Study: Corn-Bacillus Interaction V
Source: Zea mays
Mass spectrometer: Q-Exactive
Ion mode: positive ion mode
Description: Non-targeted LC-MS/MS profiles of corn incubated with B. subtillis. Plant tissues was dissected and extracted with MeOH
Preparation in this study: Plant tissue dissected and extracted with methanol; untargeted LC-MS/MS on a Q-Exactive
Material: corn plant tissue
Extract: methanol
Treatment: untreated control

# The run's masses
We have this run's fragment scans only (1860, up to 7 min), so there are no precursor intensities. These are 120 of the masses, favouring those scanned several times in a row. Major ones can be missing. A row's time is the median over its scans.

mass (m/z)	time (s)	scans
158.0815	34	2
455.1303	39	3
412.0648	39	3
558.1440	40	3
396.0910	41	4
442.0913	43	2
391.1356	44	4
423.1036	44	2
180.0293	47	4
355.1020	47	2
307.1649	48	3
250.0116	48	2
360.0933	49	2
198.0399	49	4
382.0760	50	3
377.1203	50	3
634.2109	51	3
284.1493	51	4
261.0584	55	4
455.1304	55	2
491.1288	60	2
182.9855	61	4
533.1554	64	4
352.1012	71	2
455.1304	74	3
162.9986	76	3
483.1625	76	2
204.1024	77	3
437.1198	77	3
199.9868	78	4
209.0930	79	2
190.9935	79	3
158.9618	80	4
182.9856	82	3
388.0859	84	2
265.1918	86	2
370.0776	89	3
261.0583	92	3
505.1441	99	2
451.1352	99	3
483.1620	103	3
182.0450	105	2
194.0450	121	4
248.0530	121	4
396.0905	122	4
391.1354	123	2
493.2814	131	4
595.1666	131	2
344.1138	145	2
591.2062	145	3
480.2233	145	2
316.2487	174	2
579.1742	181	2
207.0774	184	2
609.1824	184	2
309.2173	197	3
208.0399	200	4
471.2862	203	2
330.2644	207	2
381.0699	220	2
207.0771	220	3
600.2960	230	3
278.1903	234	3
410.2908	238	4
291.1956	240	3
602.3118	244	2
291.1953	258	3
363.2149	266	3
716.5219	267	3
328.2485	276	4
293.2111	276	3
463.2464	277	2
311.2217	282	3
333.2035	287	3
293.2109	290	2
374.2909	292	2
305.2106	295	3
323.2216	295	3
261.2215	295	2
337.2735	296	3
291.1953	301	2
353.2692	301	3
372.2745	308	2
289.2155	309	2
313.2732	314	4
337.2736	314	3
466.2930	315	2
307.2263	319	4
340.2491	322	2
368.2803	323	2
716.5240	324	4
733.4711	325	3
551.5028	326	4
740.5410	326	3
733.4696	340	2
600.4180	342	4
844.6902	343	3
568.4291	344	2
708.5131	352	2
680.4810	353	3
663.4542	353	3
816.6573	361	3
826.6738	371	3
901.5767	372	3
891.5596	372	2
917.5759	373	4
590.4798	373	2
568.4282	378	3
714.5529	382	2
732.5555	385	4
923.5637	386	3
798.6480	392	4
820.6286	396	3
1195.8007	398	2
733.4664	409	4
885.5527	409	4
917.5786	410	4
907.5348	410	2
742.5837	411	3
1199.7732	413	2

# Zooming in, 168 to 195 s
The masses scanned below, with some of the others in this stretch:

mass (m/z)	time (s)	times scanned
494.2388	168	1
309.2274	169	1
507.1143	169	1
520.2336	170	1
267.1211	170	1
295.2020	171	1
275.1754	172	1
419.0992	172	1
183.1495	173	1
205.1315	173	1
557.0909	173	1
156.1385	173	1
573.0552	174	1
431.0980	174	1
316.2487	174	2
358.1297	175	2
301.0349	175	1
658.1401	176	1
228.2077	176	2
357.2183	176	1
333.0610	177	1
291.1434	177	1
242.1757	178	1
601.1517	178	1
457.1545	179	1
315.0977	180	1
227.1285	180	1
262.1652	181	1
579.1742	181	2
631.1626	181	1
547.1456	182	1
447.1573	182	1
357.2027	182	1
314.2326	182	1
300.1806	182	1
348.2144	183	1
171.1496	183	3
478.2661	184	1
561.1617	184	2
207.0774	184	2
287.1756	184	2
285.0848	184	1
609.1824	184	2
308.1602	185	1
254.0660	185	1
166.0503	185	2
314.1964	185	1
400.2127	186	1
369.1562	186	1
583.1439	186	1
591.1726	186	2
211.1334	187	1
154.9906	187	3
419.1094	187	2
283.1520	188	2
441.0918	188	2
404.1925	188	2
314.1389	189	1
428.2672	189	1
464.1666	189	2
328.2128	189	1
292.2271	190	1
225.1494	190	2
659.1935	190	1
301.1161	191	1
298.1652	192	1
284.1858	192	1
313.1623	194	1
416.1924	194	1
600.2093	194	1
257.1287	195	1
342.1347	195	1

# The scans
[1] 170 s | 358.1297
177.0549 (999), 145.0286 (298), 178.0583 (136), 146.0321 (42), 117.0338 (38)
Tentative composition C19H20NO6+. Estimated probability 0.83.
Peaks:
145.0286: C9H5O2+
177.0549: C10H9O3+ (loss of C9H11NO3)

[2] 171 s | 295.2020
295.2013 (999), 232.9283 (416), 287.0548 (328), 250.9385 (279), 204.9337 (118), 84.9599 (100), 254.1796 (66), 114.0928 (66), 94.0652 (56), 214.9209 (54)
Tentative composition C16H27N2O3+. Another ion of the same compound would help confirm this. Some main peaks are unassigned, so the spectrum may be mixed.

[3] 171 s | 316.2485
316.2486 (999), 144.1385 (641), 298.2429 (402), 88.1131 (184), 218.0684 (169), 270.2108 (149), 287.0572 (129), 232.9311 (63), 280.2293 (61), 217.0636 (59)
The ion is C17H34NO4+. A better scan would help confirm this.

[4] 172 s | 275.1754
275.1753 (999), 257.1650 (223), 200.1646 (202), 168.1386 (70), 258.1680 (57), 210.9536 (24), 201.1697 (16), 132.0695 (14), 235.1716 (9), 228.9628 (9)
The ion is C16H23N2O2+. Estimated probability 0.97.
Peaks:
168.1386: C10H18NO+ (loss of C6H5NO)
257.1650: C16H21N2O+ (loss of H2O)
275.1753: C16H23N2O2+ (precursor)

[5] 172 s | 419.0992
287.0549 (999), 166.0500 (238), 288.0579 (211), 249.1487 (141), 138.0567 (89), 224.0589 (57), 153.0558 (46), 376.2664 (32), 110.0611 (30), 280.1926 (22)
Tentative composition C20H19O10+. A better scan would help confirm this. Estimated probability 0.86.
Peaks:
287.0549: C15H11O6+ (loss of C5H8O4)

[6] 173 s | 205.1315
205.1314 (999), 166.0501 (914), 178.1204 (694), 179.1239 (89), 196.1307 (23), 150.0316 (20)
Tentative composition C10H18N2NaO+.

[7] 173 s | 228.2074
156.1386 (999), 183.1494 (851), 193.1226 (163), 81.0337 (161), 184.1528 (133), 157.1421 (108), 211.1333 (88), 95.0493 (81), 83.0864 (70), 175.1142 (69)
Tentative composition C12H26N3O+. A better scan would help confirm this. Estimated probability 0.84.
Peaks:
81.0337: C5H5O+
83.0864: C6H11+ (loss of C6H15N3O)
95.0493: C6H7O+
156.1386: C9H18NO+ (loss of C3H8N2)
183.1494: C10H19N2O+ (loss of C2H7N)

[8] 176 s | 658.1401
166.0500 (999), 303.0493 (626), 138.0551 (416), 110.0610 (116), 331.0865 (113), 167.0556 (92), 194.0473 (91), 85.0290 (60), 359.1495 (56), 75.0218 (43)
By mass alone: 138.0551 C7H8NO2+, 85.0290 C4H5O2+.

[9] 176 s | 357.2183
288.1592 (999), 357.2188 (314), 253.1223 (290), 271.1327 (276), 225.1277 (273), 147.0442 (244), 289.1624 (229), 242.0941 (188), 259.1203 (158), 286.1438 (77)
Tentative formulas, best first: C21H29N2O3+ 0.81. The first would be C21H28N2O3 as [M+H]+. Assuming C21H29N2O3+: peaks explained: 288.1592 C17H22NO3+, 286.1438 C17H20NO3+, 271.1327 C17H19O3+, 253.1223 C17H17O2+, 225.1277 C16H17O+, 147.0442 C9H7O2+.

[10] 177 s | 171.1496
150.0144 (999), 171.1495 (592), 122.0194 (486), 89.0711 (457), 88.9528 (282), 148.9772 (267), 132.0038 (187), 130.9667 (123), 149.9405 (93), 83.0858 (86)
Tentative composition C9H19N2O+. This spectrum alone may not be enough to confirm it. Some main peaks are unassigned, so the spectrum may be mixed.

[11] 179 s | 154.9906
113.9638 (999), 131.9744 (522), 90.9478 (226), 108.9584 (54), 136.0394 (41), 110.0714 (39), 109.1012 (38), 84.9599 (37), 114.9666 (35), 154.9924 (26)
Likely inorganic or metal-containing ion. Estimated probability 0.80.

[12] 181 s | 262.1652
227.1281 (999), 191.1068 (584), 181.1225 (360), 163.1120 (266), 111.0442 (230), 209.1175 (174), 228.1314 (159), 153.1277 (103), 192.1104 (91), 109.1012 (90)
Likely formula C12H20O5 ([M+NH4]+, ion C12H24NO5+). Estimated probability 0.99.
Peaks:
109.1012: C8H13+ (loss of C4H11NO5)
111.0442: C6H7O2+
153.1277: C10H17O+ (loss of C2H7NO4)
163.1120: C11H15O+
181.1225: C11H17O2+
191.1068: C12H15O2+
209.1175: C12H17O3+ (loss of 2 H2O + NH3)
227.1281: C12H19O4+ (loss of H2O + NH3)

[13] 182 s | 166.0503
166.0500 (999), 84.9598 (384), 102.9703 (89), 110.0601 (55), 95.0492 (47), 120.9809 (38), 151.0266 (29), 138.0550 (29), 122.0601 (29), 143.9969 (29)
Likely calcium adduct ion: CaC2H12N3O3+. Estimated probability 0.59.

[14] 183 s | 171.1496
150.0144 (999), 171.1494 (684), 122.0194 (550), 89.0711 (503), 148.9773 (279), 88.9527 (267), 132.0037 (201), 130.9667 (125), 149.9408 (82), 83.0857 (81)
Tentative composition C9H19N2O+. This spectrum alone may not be enough to confirm it. Some main peaks are unassigned, so the spectrum may be mixed.

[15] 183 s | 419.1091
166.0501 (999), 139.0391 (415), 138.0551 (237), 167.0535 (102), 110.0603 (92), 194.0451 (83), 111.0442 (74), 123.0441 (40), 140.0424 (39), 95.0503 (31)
By mass alone: 139.0391 C7H7O3+, 138.0551 C7H8NO2+, 111.0442 C6H7O2+, 110.0603 C6H8NO+.

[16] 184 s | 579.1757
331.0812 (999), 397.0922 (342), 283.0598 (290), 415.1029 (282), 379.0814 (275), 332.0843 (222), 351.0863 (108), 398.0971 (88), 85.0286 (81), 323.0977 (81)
By mass alone: 85.0286 C4H5O2+. Tentative formulas, best first: C25H31N4O10S+ 0.08.

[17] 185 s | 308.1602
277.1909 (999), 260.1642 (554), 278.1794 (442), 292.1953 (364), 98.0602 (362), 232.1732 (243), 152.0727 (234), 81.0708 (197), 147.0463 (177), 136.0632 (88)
By mass alone: 98.0602 C5H8NO+.

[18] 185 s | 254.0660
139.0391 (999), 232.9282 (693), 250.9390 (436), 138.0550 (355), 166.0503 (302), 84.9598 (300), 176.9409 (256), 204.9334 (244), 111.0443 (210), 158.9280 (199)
Tentative composition C11H12NO6+.

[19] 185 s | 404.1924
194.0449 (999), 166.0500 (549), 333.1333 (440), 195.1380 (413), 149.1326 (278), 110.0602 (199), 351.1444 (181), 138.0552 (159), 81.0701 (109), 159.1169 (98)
The ion is C18H30NO9+. A better scan would help confirm this. Estimated probability 0.91.
Peaks:
81.0701: C6H9+
149.1326: C11H17+
159.1169: C12H15+
166.0500: C8H8NO3+
194.0449: C9H8NO4+
195.1380: C12H19O2+
333.1333: C18H21O6+
351.1444: C18H23O7+ (loss of 2 H2O + NH3)

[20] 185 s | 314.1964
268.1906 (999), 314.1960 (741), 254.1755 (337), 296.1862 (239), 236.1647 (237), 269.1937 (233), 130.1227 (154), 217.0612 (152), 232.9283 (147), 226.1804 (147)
Tentative composition C16H28NO5+. Estimated probability 0.77.
Peaks:
130.1227: C7H16NO+ (loss of C9H12O4)
226.1804: C13H24NO2+ (loss of C3H4O3)
236.1647: C14H22NO2+ (loss of C2H6O3)
254.1755: C14H24NO3+ (loss of C2H4O2)
268.1906: C15H26NO3+ (loss of CH2O2)
296.1862: C16H26NO4+ (loss of H2O)
314.1960: C16H28NO5+ (precursor)

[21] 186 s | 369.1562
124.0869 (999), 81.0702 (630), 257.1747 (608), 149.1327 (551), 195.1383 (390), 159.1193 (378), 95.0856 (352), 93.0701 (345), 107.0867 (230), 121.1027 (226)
By mass alone: 149.1327 C11H17+, 124.0869 C6H10N3+, 95.0856 C7H11+, 93.0701 C7H9+, 81.0702 C6H9+.

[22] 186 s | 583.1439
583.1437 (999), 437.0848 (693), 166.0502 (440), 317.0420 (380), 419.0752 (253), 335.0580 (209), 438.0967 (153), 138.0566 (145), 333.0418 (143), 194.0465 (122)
Likely cassiaoccidentalin A, CC1OC(c2c(O)cc3oc(-c4ccc(O)cc4)cc(=O)c3c2O)C(OC2OC(C)C(O)C(O)C2O)C(=O)C1O or a close isomer (C27H28O13, [M+Na]+). Estimated probability 0.74.
Candidates for C27H28O13 [M+Na]+, with the chance of each:
cassiaoccidentalin A, CC1OC(c2c(O)cc3oc(-c4ccc(O)cc4)cc(=O)c3c2O)C(OC2OC(C)C(O)C(O)C2O)C(=O)C1O, p=0.36
CC1OC(c2c(O)cc(O)c3c(=O)cc(-c4ccc(O)cc4)oc23)C(OC2OC(C)C(O)C(O)C2O)C(=O)C1O, p=0.05
not listed, p=0.59
Peaks:
317.0420: C17H10NaO5+
333.0418: C10H14NaO11+
335.0580: C10H16NaO11+
419.0752: C21H16NaO8+ (loss of C6H12O5)
437.0848: C21H18NaO9+ (loss of C6H10O4)
438.0967: C23H18O9+•
583.1437: C27H28NaO13+ (precursor)

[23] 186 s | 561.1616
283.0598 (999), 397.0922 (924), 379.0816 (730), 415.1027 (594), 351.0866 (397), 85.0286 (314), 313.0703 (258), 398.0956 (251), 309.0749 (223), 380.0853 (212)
Appears at about the same time as scan 22, and the two masses fit one molecule, C27H28O13, as [M+Na]+ there and [M+H]+ here. [M+H]+ of C27H28O13: cassiaoccidentalin A, CC1OC(c2c(O)cc3oc(-c4ccc(O)cc4)cc(=O)c3c2O)C(OC2OC(C)C(O)C(O)C2O)C(=O)C1O, or an isomer much like it. Estimated probability 0.92. Likely class: Flavonoids.
Candidates for C27H28O13 [M+H]+, with the chance of each:
cassiaoccidentalin A, CC1OC(c2c(O)cc3oc(-c4ccc(O)cc4)cc(=O)c3c2O)C(OC2OC(C)C(O)C(O)C2O)C(=O)C1O, p=0.17
CC1OC(c2c(O)cc(O)c3c(=O)cc(-c4ccc(O)cc4)oc23)C(OC2OC(C)C(O)C(O)C2O)C(=O)C1O, p=0.04
not listed, p=0.79
Peaks:
85.0286: C4H5O2+
283.0598: C16H11O5+
309.0749: C18H13O5+
313.0703: C17H13O6+
351.0866: C20H15O6+
379.0816: C21H15O7+ (loss of C6H14O6)
397.0922: C21H17O8+ (loss of C6H12O5)
415.1027: C21H19O9+ (loss of C6H10O4)

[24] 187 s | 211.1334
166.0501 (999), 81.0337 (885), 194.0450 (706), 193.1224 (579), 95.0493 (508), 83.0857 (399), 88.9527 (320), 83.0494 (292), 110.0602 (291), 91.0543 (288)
The ion is C12H19O3+. Estimated probability 0.99.
Peaks:
81.0337: C5H5O+ (loss of C7H14O2)
83.0494: C5H7O+ (loss of C7H12O2)
83.0857: C6H11+ (loss of C6H8O3)
91.0543: C7H7+ (loss of C5H12O3)
95.0493: C6H7O+ (loss of C6H12O2)
193.1224: C12H17O2+ (loss of H2O)

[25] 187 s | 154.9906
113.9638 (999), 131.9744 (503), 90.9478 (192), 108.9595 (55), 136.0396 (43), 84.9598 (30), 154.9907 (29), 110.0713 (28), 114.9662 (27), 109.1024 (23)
Likely inorganic or metal-containing ion. Estimated probability 0.80.

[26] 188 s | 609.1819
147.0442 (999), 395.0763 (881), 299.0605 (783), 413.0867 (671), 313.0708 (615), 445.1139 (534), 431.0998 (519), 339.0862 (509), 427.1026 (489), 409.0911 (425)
Tentatively Diosmin, COc1ccc(-c2cc(=O)c3c(O)cc(OC4OC(COC5OC(C)C(O)C(O)C5O)C(O)C(O)C4O)cc3o2)cc1O or a related isomer (C28H32O15, [M+H]+). Estimated probability 0.65.
Peaks:
147.0442: C9H7O2+
299.0605: C9H15O11+
313.0708: C17H13O6+
339.0862: C19H15O6+
413.0867: C21H17O9+ (loss of C7H16O6)
427.1026: C22H19O9+ (loss of C6H14O6)
431.0998: C21H19O10+ (loss of C7H14O5)
445.1139: C22H21O10+ (loss of C6H12O5)

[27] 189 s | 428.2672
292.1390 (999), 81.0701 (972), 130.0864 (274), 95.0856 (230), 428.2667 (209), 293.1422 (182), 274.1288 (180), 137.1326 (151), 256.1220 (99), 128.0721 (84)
Tentative composition C22H38NO7+. Estimated probability 0.58.
Peaks:
81.0701: C6H9+
95.0856: C7H11+
130.0864: C6H12NO2+
137.1326: C10H17+
274.1288: C12H20NO6+ (loss of C10H18O)
292.1390: C12H22NO7+ (loss of C10H16)
428.2667: C22H38NO7+ (precursor)

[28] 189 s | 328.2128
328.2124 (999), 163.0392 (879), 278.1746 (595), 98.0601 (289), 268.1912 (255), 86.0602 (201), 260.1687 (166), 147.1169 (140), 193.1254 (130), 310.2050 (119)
Tentative composition C17H30NO5+. A better scan would help confirm this. Estimated probability 0.88.
Peaks:
86.0602: C4H8NO+
98.0601: C5H8NO+
147.1169: C11H15+ (loss of C6H15NO5)
163.0392: C9H7O3+
268.1912: C15H26NO3+ (loss of C2H4O2)
278.1746: C16H24NO3+
328.2124: C17H30NO5+ (precursor)

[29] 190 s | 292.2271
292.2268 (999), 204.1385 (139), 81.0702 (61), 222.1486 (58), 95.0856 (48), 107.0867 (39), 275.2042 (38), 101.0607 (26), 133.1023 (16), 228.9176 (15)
Likely formula C18H29NO2 ([M+H]+, ion C18H30NO2+). Estimated probability 0.89.
Peaks:
81.0702: C6H9+
95.0856: C7H11+ (loss of C11H19NO2)
101.0607: C5H9O2+ (loss of C13H21N)
204.1385: C13H18NO+ (loss of C5H12O)
222.1486: C13H20NO2+ (loss of C5H10)
292.2268: C18H30NO2+ (precursor)

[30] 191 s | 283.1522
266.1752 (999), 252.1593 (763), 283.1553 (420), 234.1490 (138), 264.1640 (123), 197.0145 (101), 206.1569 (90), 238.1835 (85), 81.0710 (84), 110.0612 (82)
Tentative composition C13H24NaO5+. A better scan would help confirm this. Some main peaks are unassigned, so the spectrum may be mixed.

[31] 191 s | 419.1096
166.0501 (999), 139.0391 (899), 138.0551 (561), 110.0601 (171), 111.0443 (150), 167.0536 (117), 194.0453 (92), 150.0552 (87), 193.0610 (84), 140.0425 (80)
By mass alone: 139.0391 C7H7O3+, 138.0551 C7H8NO2+, 111.0443 C6H7O2+, 110.0601 C6H8NO+. Tentative formulas, best first: C19H19N2O9+ 0.41.

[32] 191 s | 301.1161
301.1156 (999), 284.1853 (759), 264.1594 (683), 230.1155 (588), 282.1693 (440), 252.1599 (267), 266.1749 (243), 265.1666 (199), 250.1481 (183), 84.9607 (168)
Unassigned.

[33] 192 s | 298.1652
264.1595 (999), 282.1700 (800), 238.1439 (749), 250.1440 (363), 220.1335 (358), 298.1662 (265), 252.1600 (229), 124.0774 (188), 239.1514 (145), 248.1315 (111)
The ion is C15H24NO5+.

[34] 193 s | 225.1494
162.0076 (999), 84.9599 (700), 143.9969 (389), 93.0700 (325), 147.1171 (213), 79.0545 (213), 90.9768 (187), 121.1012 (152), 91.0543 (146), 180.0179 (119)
Tentative composition C13H21O3+. Some main peaks are unassigned, so the spectrum may be mixed.

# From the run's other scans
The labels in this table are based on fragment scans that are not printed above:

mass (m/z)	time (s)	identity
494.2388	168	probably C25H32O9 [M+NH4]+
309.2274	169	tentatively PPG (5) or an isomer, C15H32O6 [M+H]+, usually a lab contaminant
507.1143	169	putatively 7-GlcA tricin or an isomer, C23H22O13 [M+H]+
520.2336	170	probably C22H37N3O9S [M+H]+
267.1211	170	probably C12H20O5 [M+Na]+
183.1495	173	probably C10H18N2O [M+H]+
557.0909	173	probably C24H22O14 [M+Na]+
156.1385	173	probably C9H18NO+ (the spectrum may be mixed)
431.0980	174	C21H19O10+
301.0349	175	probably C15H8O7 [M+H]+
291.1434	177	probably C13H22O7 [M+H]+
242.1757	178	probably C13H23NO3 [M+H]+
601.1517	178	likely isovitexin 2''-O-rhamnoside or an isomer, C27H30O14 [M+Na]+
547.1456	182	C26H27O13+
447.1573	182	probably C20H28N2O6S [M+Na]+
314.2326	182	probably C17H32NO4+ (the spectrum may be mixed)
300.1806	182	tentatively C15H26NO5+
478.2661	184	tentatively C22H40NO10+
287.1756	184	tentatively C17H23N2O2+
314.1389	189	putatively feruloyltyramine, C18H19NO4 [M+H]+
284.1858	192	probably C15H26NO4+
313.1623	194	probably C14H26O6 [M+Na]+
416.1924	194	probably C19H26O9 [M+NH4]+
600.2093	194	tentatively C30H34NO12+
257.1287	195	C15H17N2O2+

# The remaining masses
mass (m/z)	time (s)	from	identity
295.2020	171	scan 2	tentatively C16H27N2O3+ (the spectrum may be mixed)
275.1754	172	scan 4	C16H23N2O2+
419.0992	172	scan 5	tentatively C20H19O10+
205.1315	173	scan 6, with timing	probably [M+Na]+ of the molecule that gives 183.1495 (C10H18N2O)
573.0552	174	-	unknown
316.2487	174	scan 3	probably C17H34NO4+
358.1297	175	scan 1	tentatively C19H20NO6+
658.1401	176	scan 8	unknown
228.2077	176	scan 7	tentatively C12H26N3O+
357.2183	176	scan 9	unknown
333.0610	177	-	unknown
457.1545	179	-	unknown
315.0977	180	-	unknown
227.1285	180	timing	probably [M+H-H2O]+ of the molecule that gives 262.1652 (C12H20O5)
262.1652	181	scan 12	probably C12H20O5 [M+NH4]+
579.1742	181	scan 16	unknown
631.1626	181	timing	probably [M+Na]+ of the molecule that gives 609.1824 (tentatively Diosmin or an isomer)
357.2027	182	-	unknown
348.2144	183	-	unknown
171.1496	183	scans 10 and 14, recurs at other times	tentatively C9H19N2O+ (the spectrum may be mixed) (perhaps background, or a peak's tail)
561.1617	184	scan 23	cassiaoccidentalin A or an isomer, C27H28O13 [M+H]+
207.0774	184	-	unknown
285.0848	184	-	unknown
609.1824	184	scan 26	tentatively Diosmin or an isomer, C28H32O15 [M+H]+
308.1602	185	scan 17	unknown
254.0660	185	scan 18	tentatively C11H12NO6+
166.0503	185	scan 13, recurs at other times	probably a calcium adduct ion (perhaps background, or a peak's tail)
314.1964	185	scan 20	tentatively C16H28NO5+
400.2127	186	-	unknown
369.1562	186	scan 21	unknown
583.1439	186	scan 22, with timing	probably [M+Na]+ of the molecule that gives 561.1617 (cassiaoccidentalin A or an isomer)
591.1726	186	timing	probably [M+H-H2O]+ of the molecule that gives 609.1824 (tentatively Diosmin or an isomer)
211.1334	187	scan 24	C12H19O3+
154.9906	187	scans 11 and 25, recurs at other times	probably an inorganic or metal-containing ion (perhaps background, or a peak's tail)
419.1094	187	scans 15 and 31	unknown
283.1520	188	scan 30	tentatively C13H24NaO5+ (the spectrum may be mixed)
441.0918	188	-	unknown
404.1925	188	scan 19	probably C18H30NO9+
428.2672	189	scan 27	tentatively C22H38NO7+
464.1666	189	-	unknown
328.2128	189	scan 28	tentatively C17H30NO5+
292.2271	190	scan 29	probably C18H29NO2 [M+H]+
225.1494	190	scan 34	tentatively C13H21O3+ (the spectrum may be mixed)
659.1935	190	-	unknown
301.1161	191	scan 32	unknown
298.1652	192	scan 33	probably C15H24NO5+
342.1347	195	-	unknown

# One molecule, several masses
- At 173 s, 2 masses probably come from one molecule, C10H18N2O: 183.1495 [M+H]+ and 205.1315 [M+Na]+.
- At 181 s, 2 masses probably come from one molecule, C12H20O5: 262.1652 [M+NH4]+ and 227.1285 [M+H-H2O]+.
- At 184 s, 2 masses probably come from one molecule, cassiaoccidentalin A or an isomer (C27H28O13): 561.1617 [M+H]+ and 583.1439 [M+Na]+.
- At 184 s, 3 masses probably come from one molecule, tentatively Diosmin or an isomer (C28H32O15): 609.1824 [M+H]+, 631.1626 [M+Na]+ and 591.1726 [M+H-H2O]+.